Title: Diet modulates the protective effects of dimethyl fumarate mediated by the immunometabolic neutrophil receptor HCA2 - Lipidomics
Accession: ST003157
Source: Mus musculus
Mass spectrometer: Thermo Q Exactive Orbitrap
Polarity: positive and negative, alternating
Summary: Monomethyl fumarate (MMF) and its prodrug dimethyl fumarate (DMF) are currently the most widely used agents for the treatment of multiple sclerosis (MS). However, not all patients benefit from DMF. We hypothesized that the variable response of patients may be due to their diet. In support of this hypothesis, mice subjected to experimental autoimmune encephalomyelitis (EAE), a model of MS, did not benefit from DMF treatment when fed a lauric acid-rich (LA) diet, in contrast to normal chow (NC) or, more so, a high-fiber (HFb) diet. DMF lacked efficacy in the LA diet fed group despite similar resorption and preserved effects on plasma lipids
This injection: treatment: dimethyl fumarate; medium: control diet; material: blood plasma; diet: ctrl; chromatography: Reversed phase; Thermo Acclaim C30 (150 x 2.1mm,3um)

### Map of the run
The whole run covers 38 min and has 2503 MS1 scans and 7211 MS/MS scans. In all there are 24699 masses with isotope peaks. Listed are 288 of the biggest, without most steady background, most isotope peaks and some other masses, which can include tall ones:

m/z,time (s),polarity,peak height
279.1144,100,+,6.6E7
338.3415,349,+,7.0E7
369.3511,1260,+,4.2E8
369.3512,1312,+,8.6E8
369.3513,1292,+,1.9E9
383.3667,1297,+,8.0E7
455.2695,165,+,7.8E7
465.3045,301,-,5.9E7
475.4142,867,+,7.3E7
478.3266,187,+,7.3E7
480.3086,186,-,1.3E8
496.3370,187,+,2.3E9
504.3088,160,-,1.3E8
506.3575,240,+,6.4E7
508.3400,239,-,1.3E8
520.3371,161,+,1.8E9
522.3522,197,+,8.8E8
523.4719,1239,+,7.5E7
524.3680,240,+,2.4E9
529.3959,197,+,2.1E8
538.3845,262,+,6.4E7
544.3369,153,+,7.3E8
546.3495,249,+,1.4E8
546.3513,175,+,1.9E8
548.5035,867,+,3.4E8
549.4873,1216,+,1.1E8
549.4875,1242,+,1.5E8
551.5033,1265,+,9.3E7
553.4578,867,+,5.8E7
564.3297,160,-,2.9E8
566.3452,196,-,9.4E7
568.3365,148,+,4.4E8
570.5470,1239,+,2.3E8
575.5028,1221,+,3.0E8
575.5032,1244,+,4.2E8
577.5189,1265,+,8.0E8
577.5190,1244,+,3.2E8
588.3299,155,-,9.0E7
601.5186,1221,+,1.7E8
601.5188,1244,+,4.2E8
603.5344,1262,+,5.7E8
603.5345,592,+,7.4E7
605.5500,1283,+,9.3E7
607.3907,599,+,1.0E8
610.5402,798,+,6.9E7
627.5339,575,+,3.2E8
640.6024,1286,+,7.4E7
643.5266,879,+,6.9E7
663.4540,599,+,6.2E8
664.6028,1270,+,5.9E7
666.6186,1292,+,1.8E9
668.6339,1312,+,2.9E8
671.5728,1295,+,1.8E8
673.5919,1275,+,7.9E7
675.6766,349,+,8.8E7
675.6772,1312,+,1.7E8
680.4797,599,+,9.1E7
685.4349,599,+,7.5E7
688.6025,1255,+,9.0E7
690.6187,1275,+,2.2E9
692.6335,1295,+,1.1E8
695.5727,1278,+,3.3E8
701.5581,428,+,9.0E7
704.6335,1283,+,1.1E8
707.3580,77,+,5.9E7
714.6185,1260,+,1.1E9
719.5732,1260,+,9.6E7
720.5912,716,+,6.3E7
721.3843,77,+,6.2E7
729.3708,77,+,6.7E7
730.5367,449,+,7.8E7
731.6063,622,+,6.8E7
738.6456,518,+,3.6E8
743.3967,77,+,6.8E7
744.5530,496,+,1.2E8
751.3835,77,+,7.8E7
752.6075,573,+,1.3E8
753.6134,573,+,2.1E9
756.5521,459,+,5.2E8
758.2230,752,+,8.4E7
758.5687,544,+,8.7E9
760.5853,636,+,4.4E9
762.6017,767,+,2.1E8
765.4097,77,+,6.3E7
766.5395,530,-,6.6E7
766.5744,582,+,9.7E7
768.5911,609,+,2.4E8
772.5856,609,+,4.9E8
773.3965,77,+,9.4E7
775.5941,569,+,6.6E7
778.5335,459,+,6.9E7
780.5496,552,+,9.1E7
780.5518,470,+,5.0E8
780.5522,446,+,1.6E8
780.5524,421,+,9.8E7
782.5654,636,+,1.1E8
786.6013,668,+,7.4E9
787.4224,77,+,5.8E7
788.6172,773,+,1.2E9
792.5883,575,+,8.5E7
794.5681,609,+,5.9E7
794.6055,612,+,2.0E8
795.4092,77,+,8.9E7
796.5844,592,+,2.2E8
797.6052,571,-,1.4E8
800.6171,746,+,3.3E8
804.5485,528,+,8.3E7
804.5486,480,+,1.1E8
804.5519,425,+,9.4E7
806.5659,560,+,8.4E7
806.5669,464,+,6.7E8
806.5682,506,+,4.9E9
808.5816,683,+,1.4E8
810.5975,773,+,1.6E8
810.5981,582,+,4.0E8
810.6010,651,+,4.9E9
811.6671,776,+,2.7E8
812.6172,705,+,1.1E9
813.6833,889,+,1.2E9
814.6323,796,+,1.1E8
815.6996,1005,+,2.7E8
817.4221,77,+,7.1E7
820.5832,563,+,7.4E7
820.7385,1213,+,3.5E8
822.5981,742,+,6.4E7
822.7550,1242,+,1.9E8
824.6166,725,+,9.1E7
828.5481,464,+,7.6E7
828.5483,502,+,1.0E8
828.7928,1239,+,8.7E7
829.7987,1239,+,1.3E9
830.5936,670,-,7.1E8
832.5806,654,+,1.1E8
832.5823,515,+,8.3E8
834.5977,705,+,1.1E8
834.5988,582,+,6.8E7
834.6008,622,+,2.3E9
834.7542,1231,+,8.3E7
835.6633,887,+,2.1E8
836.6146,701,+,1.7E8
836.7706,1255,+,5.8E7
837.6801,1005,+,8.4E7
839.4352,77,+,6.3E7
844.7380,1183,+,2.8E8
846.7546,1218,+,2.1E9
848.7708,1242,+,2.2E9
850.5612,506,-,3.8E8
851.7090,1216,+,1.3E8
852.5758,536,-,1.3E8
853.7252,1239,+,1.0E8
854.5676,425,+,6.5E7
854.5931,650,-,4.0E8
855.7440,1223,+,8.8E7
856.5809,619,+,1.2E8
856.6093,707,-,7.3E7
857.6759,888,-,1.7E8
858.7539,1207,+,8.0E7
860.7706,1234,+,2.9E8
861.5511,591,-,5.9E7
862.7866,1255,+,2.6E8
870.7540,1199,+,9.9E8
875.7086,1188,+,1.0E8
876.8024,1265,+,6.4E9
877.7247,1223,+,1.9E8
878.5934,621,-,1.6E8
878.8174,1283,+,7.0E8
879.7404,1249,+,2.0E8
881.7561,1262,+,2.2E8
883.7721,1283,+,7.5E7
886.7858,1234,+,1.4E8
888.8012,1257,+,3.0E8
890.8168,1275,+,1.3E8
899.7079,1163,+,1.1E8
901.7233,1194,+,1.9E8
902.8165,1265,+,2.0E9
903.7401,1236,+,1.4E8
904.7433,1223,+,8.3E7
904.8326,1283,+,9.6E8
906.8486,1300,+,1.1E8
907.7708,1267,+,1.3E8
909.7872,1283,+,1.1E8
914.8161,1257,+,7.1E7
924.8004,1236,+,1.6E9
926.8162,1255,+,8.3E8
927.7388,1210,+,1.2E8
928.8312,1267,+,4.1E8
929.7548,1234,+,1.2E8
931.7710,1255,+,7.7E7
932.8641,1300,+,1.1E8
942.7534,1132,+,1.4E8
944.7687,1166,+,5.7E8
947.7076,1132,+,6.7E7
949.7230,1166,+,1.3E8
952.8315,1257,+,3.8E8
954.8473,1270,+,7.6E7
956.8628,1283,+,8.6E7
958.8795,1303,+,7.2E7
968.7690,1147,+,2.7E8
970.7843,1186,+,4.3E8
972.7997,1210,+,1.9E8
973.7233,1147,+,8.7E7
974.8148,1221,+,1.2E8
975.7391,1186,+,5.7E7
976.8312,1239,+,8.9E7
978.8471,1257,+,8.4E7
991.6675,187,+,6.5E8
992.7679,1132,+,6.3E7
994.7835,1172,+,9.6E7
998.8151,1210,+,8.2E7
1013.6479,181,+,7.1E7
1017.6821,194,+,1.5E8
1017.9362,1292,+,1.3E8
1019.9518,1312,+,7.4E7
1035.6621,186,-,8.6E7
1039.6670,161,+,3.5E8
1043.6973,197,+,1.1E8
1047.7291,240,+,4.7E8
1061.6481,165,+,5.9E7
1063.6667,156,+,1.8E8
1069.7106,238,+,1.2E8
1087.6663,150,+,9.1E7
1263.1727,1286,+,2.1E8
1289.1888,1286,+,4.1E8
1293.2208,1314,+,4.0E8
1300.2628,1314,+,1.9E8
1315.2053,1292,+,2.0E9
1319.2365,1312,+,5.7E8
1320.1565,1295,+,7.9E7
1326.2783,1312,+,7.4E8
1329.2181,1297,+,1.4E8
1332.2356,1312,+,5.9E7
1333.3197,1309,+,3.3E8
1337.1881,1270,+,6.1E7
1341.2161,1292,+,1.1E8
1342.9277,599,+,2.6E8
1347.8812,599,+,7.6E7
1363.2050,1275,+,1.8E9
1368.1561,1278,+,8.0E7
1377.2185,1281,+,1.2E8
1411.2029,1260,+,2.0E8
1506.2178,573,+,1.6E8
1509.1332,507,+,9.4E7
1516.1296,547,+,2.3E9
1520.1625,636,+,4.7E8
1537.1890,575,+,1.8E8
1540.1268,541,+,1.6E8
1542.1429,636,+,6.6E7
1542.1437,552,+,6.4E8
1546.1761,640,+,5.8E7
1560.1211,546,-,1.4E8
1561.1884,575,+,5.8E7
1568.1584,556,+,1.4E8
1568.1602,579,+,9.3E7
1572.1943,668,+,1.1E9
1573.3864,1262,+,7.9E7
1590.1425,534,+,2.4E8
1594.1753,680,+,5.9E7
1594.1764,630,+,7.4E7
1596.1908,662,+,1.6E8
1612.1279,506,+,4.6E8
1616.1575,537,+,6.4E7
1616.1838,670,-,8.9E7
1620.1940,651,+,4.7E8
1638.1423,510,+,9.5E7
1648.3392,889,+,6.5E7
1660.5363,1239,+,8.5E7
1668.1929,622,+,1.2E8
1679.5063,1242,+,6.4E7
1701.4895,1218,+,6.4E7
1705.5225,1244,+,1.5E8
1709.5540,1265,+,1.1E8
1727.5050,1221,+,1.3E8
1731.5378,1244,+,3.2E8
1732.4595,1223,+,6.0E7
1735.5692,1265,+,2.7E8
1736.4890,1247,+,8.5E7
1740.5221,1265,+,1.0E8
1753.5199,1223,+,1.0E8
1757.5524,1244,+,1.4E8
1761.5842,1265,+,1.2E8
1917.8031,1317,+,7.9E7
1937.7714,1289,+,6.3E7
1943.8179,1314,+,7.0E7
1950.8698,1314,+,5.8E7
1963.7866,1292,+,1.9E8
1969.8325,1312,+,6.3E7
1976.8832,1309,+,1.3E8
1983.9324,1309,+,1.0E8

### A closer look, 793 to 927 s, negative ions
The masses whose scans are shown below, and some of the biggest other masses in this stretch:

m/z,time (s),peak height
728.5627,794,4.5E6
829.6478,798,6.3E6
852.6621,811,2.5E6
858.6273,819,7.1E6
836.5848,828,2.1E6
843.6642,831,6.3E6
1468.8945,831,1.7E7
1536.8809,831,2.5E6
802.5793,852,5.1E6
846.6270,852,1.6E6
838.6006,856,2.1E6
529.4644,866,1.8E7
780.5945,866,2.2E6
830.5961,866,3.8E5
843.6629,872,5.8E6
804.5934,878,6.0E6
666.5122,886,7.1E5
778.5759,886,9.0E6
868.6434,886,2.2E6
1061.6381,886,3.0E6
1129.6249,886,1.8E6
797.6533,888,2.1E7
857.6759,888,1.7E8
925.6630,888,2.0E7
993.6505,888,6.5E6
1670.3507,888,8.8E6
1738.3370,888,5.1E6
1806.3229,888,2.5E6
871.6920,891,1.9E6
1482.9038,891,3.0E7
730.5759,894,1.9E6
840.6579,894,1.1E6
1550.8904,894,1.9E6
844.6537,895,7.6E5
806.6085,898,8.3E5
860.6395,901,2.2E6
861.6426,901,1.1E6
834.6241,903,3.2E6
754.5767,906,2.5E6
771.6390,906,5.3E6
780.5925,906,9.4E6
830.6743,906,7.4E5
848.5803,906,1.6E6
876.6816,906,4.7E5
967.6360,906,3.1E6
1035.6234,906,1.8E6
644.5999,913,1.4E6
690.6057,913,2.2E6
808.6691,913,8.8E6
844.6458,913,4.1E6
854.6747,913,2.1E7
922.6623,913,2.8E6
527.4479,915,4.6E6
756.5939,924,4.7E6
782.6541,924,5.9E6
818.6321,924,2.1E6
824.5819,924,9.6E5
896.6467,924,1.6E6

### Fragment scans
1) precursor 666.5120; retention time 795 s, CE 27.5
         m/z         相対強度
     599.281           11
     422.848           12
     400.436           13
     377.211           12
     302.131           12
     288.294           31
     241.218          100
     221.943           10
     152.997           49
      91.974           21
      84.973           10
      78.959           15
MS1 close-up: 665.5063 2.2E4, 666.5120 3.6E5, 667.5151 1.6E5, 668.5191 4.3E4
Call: Ranked ion formulas (unconfirmed): C35H73NO8P-, score 0.25.

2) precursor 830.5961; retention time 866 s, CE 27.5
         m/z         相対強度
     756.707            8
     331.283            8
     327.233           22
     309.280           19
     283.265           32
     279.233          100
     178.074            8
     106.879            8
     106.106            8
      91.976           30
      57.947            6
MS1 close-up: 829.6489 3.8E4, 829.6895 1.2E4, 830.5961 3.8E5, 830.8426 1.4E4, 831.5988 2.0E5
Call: The ion is C45H85NO10P-. Class: Glycerophospholipids. This scan alone may not settle the call.
Fragment ions: 309.280: C20H37O2-; 283.265: C18H35O2-; 279.233: C18H31O2-; 178.074: C6H12NO5-

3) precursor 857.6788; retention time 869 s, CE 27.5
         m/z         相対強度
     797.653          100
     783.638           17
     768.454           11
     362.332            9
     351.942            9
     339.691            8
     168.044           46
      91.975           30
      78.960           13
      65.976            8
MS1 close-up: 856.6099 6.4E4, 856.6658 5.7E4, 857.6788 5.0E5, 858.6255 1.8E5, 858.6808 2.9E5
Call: [M+HCOO]- of SM 42:2;O2, C47H93N2O6P (rule-based lipid annotation).
Fragment ions: 797.653: C46H90N2O6P- (loss of C2H4O2); 783.638: C45H88N2O6P- (loss of C3H6O2); 168.044: C4H11NO4P-; 78.960: O3P-

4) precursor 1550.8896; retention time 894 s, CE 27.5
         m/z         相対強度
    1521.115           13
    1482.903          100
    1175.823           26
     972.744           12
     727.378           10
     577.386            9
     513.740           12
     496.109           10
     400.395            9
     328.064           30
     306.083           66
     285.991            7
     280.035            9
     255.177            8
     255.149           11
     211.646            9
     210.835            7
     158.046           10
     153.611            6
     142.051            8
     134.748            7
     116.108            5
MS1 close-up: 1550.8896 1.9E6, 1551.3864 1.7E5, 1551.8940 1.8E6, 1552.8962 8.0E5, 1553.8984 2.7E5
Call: Tentatively CCCCCCCCCCCCCC=CC(O)C(COC1OC(CO)C(OC2OC(CO)C(OC3OC(CO)C(O)C(O)C3NC(C)=O)C(OC3(C(=O)O)CC(O)C(NC(=O)CO)C(C(O)C(O)CO)O3)C2O)C(O)C1O)NC(=O)CCCCCCCCCCCCCCCCCCCCCCC or a related isomer (C73H133N3O27, [M-H+HCOONa]-). Another ion of the same compound would help confirm this.
Fragment ions: 255.177: C18H23O-; 255.149: C14H20N2NaO-; 158.046: C6H8NO4-; 142.051: C6H8NO3-; 116.108: C6H14NO-

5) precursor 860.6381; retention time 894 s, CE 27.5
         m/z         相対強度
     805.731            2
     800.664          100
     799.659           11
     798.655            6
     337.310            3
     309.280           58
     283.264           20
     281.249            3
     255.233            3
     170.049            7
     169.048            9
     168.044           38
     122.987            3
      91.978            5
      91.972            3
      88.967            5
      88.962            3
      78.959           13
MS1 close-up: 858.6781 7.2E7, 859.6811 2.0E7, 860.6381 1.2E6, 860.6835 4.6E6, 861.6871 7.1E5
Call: Best ion formula, uncertain: C47H91NO10P-. The spectrum may be mixed.
Fragment ions: 309.280: C20H37O2-; 283.264: C18H35O2-; 168.044: C4H11NO4P-; 78.959: O3P-

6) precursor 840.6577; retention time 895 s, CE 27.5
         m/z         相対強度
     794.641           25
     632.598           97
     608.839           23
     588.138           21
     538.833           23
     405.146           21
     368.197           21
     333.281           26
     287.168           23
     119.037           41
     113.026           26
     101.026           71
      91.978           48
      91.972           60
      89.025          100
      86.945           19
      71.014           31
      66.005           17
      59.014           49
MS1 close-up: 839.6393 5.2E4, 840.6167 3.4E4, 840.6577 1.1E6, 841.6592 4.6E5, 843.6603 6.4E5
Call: Best ion formula, uncertain: C48H90NO10-.
Fragment ions: 632.598: C41H78NO3-; 333.281: C22H37O2-; 119.037: C4H7O4-; 101.026: C4H5O3-; 89.025: C3H5O3-; 71.014: C3H3O2-; 59.014: C2H3O2-

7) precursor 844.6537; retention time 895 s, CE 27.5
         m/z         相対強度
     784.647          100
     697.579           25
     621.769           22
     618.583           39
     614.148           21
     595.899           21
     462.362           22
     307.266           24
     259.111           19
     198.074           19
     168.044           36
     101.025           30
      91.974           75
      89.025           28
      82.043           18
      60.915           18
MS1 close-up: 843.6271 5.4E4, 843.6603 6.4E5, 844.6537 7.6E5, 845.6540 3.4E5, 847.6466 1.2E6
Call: Best ion formula, uncertain: C47H90NO11-.
Fragment ions: 697.579: C45H77O5-; 618.583: C40H76NO3-; 462.362: C28H48NO4-; 307.266: C20H35O2-; 168.044: C8H8O4-•; 101.025: C4H5O3-; 89.025: C3H5O3-

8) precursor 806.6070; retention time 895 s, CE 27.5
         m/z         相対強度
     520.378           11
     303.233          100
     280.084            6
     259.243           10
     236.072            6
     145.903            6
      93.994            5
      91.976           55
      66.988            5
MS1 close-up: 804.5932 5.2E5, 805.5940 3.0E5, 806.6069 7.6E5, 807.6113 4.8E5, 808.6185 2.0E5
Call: C47H85NO7P-; most likely C47H86NO7P as [M-H]-. No structure assigned.
Fragment ions: 520.378: C27H55NO6P-; 303.233: C20H31O2-; 259.243: C19H31-; 236.072: C15H10NO2-; 93.994: C4NO2-

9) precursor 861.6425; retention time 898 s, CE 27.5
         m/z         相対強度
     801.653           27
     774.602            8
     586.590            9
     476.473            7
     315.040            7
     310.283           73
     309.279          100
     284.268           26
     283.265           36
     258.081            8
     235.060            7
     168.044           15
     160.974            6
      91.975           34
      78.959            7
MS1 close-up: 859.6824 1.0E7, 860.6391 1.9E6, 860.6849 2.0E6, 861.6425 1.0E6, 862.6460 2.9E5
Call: Likely the lipid PC 38:1 (C46H90NO8P, [M+HCOO]-). What was isolated is the M+1 isotope of that ion.

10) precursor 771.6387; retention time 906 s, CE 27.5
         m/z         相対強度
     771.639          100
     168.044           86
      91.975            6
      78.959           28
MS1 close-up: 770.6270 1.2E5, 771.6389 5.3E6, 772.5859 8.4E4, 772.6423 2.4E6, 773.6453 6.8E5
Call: C44H88N2O6P-; most likely C44H89N2O6P as [M-H]-. No structure assigned. Class: Sphingolipids.
Fragment ions: 771.639: C44H88N2O6P- precursor; 168.044: C4H11NO4P-; 78.959: O3P-

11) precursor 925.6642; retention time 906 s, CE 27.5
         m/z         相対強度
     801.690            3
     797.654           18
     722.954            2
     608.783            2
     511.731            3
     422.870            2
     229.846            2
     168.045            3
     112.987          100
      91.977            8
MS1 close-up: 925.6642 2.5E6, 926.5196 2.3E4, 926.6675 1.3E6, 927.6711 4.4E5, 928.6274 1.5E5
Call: This mass peaks at the same time as that of scan 3, and together they fit one molecule, C47H93N2O6P, as [M+HCOO]- there and [M+HCOO+HCOONa]- here. The ion is then C49H95N2NaO10P-.
Fragment ions: 112.987: C2H2NaO4-

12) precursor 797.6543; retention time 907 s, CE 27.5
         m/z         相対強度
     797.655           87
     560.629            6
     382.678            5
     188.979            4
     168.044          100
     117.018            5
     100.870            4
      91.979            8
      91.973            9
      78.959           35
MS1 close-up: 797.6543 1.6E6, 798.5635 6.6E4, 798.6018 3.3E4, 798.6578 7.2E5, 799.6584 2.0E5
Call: This mass peaks at the same time as that of scan 3, whose fragments include this mass, so it may be a piece broken off in the ion source. Without that clue: Likely the lipid SM 41:2;O2 (C46H91N2O6P, [M-H]-).
Fragment ions: 797.655: C46H90N2O6P- precursor; 168.044: C4H11NO4P-; 78.959: O3P-

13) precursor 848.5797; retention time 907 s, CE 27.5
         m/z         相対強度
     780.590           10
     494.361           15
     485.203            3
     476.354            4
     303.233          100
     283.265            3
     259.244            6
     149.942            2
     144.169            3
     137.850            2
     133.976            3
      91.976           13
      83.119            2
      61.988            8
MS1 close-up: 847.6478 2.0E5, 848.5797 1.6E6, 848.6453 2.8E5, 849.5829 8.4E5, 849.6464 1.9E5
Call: Likely the lipid PE O-40:4 (C45H84NO7P, [M-H+HCOONa]-). Another ion of the same compound would help confirm this.

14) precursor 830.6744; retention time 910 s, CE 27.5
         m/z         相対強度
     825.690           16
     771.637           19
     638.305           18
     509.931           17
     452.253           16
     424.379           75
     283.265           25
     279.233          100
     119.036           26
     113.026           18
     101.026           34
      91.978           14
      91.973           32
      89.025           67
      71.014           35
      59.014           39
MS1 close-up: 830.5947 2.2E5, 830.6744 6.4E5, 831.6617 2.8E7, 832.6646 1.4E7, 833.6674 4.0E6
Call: Likely the lipid HexCer 41:0;O4 (C47H93NO10, [M-H]-).
Fragment ions: 771.637: C45H87O9- (loss of C2H5NO); 452.253: C20H38NO10-; 424.379: C26H50NO3-; 283.265: C18H35O2-; 279.233: C18H31O2-; 119.036: C4H7O4-; 113.026: C5H5O3-; 101.026: C4H5O3-; 89.025: C3H5O3-; 71.014: C3H3O2-; 59.014: C2H3O2-

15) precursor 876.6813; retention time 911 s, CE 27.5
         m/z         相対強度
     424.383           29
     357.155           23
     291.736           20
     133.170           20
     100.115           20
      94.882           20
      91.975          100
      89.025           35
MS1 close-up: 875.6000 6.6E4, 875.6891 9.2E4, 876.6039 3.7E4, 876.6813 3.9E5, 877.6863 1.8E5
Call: Comes out with scan 14, and together they fit one molecule, C47H93NO10, as [M-H]- there and [M+HCOO]- here. The ion is then C48H94NO12-.
Fragment ions: 424.383: C26H50NO3-; 357.155: C17H25O8-; 100.115: C6H14N-; 89.025: C3H5O3-

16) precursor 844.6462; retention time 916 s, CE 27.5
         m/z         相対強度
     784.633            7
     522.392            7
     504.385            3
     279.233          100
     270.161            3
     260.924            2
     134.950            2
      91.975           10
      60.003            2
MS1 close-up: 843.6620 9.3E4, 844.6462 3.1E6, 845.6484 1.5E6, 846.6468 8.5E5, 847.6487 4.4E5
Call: Likely the lipid PC O-38:2 (C46H90NO7P, [M+HCOO]-).
Fragment ions: 522.392: C27H57NO6P-; 279.233: C18H31O2-

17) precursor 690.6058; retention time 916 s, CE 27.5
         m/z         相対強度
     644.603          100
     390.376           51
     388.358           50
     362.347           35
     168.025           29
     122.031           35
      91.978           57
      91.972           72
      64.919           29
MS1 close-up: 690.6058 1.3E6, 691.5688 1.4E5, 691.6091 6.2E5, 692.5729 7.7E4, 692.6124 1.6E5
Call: Best ion formula, uncertain: C43H80NO5-.
Fragment ions: 644.603: C42H78NO3- (loss of CH2O2); 390.376: C26H48NO-; 388.358: C26H46NO-; 362.347: C24H44NO-

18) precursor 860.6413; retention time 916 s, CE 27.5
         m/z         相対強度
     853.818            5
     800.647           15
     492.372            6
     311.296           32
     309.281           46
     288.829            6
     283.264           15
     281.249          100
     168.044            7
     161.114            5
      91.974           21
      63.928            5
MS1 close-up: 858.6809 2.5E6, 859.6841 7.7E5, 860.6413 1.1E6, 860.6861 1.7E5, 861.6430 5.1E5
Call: C47H91NO10P-; most likely C46H90NO8P as [M+HCOO]-. No structure assigned.
Fragment ions: 492.372: C29H50NO5-; 311.296: C20H39O2-; 309.281: C20H37O2-; 283.264: C18H35O2-; 281.249: C18H33O2-; 168.044: C4H11NO4P-

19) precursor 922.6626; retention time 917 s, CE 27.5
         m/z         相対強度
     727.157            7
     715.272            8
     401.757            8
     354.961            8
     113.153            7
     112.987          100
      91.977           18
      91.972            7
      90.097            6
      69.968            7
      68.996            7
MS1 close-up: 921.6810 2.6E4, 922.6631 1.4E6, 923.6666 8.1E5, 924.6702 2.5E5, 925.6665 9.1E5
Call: Likely the lipid HexCer 42:2;O2 (C48H91NO8, [M+CF3COO]-). Another ion of the same compound would help confirm this.
Fragment ions: 112.987: C2F3O2-; 68.996: CF3-

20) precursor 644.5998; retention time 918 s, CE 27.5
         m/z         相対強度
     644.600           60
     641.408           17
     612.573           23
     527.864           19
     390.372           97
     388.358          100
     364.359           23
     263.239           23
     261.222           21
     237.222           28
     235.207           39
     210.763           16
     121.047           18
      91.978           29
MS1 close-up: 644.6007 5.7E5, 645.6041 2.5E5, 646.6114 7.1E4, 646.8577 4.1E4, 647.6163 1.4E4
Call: Lipid Cer 42:3;O2 (C42H79NO3, [M-H]-); chains and positions are not fixed.
Fragment ions: 644.600: C42H78NO3- precursor; 612.573: C41H74NO2- (loss of CH4O); 388.358: C26H46NO-; 364.359: C24H46NO-; 263.239: C18H31O-; 261.222: C18H29O-; 237.222: C16H29O-; 235.207: C16H27O-

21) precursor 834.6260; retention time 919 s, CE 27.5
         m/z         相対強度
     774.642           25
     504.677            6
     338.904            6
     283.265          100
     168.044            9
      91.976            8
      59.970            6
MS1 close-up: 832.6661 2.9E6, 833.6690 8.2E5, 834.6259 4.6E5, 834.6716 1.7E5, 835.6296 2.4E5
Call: Likely the lipid PC 36:0 (C44H88NO8P, [M+HCOO]-).
Fragment ions: 283.265: C18H35O2-; 168.044: C4H11NO4P-

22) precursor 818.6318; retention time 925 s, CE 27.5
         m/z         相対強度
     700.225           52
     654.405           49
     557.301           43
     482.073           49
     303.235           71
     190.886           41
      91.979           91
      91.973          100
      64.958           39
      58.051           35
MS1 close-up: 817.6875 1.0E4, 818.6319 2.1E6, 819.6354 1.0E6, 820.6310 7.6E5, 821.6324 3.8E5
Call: The ion is C46H89ClNO8-. Another ion of the same compound would help confirm this. Some main peaks are unassigned, so the spectrum may be mixed.

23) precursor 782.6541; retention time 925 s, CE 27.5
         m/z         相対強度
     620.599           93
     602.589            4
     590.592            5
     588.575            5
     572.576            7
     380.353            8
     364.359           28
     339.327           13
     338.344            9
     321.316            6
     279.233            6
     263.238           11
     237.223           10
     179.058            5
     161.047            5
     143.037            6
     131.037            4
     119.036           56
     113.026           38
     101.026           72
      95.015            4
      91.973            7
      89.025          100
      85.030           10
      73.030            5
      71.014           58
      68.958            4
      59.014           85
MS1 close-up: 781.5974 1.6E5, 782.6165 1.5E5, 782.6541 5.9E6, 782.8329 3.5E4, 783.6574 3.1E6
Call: Elutes with scan 22, and the two masses fit one molecule, C46H89NO8, as [M+Cl]- there and [M-H]- here. Lipid HexCer 40:1;O2 (C46H89NO8, [M-H]-); chains and positions are not fixed.
Fragment ions: 620.599: C40H78NO3-; 602.589: C40H76NO2-; 590.592: C39H76NO2-; 588.575: C39H74NO2-; 572.576: C39H74NO-; 380.353: C24H46NO2-; 364.359: C24H46NO-; 339.327: C22H43O2-; 338.344: C22H44NO-; 321.316: C22H41O-; 279.233: C18H31O2-; 263.238: C18H31O-; 237.223: C16H29O-; 179.058: C6H11O6-; 161.047: C6H9O5-; 143.037: C6H7O4-; 119.036: C4H7O4-; 113.026: C5H5O3-; 101.026: C4H5O3-; 89.025: C3H5O3-; 85.030: C4H5O2-; 73.030: C3H5O2-; 71.014: C3H3O2-; 59.014: C2H3O2-

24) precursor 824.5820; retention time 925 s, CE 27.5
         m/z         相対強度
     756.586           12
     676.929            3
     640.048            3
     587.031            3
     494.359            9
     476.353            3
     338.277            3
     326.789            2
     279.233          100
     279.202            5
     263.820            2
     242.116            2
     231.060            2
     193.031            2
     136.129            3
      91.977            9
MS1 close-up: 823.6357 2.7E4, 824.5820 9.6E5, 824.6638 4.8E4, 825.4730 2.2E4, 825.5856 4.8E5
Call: Likely the lipid PE O-38:2 (C43H84NO7P, [M-H+HCOONa]-). Another ion of the same compound would help confirm this.

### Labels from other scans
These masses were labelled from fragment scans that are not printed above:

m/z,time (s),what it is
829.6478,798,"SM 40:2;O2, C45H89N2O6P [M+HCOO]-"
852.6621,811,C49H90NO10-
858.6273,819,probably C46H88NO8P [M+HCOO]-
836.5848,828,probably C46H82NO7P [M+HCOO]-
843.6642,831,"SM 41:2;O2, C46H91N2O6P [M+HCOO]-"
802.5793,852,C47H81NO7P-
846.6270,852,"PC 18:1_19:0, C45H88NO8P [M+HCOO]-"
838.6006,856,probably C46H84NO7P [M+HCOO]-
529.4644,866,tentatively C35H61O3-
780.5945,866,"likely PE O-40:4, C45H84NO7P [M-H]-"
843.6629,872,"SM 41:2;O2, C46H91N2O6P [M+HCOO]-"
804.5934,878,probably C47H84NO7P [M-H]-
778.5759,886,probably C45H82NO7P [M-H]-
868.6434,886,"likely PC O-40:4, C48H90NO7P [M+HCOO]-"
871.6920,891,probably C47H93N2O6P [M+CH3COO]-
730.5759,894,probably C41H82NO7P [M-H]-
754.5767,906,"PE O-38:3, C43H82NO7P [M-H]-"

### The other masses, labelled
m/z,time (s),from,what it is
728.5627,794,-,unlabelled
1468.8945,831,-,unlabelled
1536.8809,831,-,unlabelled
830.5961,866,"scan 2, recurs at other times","probably C45H85NO10P- (perhaps background, or a peak's tail)"
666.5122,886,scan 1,unlabelled
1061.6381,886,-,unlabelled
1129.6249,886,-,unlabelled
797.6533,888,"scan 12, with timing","likely SM 41:2;O2, C46H91N2O6P [M-H]-, though it may just be an in-source fragment of the molecule that gives 857.6759 (SM 42:2;O2)"
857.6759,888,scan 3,"SM 42:2;O2, C47H93N2O6P [M+HCOO]-"
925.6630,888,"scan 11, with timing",probably [M+HCOO+HCOONa]- of the molecule that gives 857.6759 (SM 42:2;O2)
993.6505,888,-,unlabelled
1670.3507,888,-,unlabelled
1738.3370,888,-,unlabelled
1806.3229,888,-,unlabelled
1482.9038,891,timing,probably [M-H]- of the molecule that gives 1550.8904 (C73H133N3O27)
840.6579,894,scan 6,tentatively C48H90NO10-
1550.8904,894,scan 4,"tentatively CCCCCCCCCCCCCC=CC(O)C(COC1OC(CO)C(OC2OC(CO)C(OC3OC(CO)C(O)C(O)C3NC(C)=O)C(OC3(C(=O)O)CC(O)C(NC(=O)CO)C(C(O)C(O)CO)O3)C2O)C(O)C1O)NC(=O)CCCCCCCCCCCCCCCCCCCCCCC or an isomer, C73H133N3O27 [M-H+HCOONa]-"
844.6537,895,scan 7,tentatively C47H90NO11-
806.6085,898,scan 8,probably C47H86NO7P [M-H]-
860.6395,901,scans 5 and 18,probably C46H90NO8P [M+HCOO]-
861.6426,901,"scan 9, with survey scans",probably an isotope peak of 860.6395
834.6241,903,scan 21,"likely PC 36:0, C44H88NO8P [M+HCOO]-"
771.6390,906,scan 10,probably C44H89N2O6P [M-H]-
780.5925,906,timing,probably [M-H]- of the molecule that gives 848.5803 (likely PE O-40:4)
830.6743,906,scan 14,"likely HexCer 41:0;O4, C47H93NO10 [M-H]-"
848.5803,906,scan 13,"likely PE O-40:4, C45H84NO7P [M-H+HCOONa]-"
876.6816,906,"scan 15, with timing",probably [M+HCOO]- of the molecule that gives 830.6743 (likely HexCer 41:0;O4)
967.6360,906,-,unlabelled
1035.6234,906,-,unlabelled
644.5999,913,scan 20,"Cer 42:3;O2, C42H79NO3 [M-H]-"
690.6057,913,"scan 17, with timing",probably [M+HCOO]- of the molecule that gives 644.5999 (Cer 42:3;O2)
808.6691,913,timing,probably [M-H]- of the molecule that gives 922.6623 (likely HexCer 42:2;O2)
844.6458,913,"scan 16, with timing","likely PC O-38:2, C46H90NO7P [M+HCOO]-, though it may just be [M+Cl]- of the molecule that gives 922.6623 (likely HexCer 42:2;O2)"
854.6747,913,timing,probably [M+HCOO]- of the molecule that gives 922.6623 (likely HexCer 42:2;O2)
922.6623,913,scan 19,"likely HexCer 42:2;O2, C48H91NO8 [M+CF3COO]-"
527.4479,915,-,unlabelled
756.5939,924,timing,probably [M-H]- of the molecule that gives 824.5819 (likely PE O-38:2)
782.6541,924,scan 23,"HexCer 40:1;O2, C46H89NO8 [M-H]-"
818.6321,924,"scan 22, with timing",probably [M+Cl]- of the molecule that gives 782.6541 (HexCer 40:1;O2)
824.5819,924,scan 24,"likely PE O-38:2, C43H84NO7P [M-H+HCOONa]-"
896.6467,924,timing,probably [M+CF3COO]- of the molecule that gives 782.6541 (HexCer 40:1;O2)

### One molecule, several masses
- At 888 s, 2 masses probably come from one molecule, SM 42:2;O2 (C47H93N2O6P): 857.6759 [M+HCOO]- and 925.6630 [M+HCOO+HCOONa]-.
- At 894 s, 2 masses probably come from one molecule, tentatively CCCCCCCCCCCCCC=CC(O)C(COC1OC(CO)C(OC2OC(CO)C(OC3OC(CO)C(O)C(O)C3NC(C)=O)C(OC3(C(=O)O)CC(O)C(NC(=O)CO)C(C(O)C(O)CO)O3)C2O)C(O)C1O)NC(=O)CCCCCCCCCCCCCCCCCCCCCCC or an isomer (C73H133N3O27): 1550.8904 [M-H+HCOONa]- and 1482.9038 [M-H]-.
- At 906 s, 2 masses probably come from one molecule, likely PE O-40:4 (C45H84NO7P): 848.5803 [M-H+HCOONa]- and 780.5925 [M-H]-.
- At 906 s, 2 masses probably come from one molecule, likely HexCer 41:0;O4 (C47H93NO10): 830.6743 [M-H]- and 876.6816 [M+HCOO]-.
- At 913 s, 3 masses probably come from one molecule, likely HexCer 42:2;O2 (C48H91NO8): 922.6623 [M+CF3COO]-, 808.6691 [M-H]- and 854.6747 [M+HCOO]-.
- At 913 s, 2 masses probably come from one molecule, Cer 42:3;O2 (C42H79NO3): 644.5999 [M-H]- and 690.6057 [M+HCOO]-.
- At 924 s, 3 masses probably come from one molecule, HexCer 40:1;O2 (C46H89NO8): 782.6541 [M-H]-, 818.6321 [M+Cl]- and 896.6467 [M+CF3COO]-.
- At 924 s, 2 masses probably come from one molecule, likely PE O-38:2 (C43H84NO7P): 824.5819 [M-H+HCOONa]- and 756.5939 [M-H]-.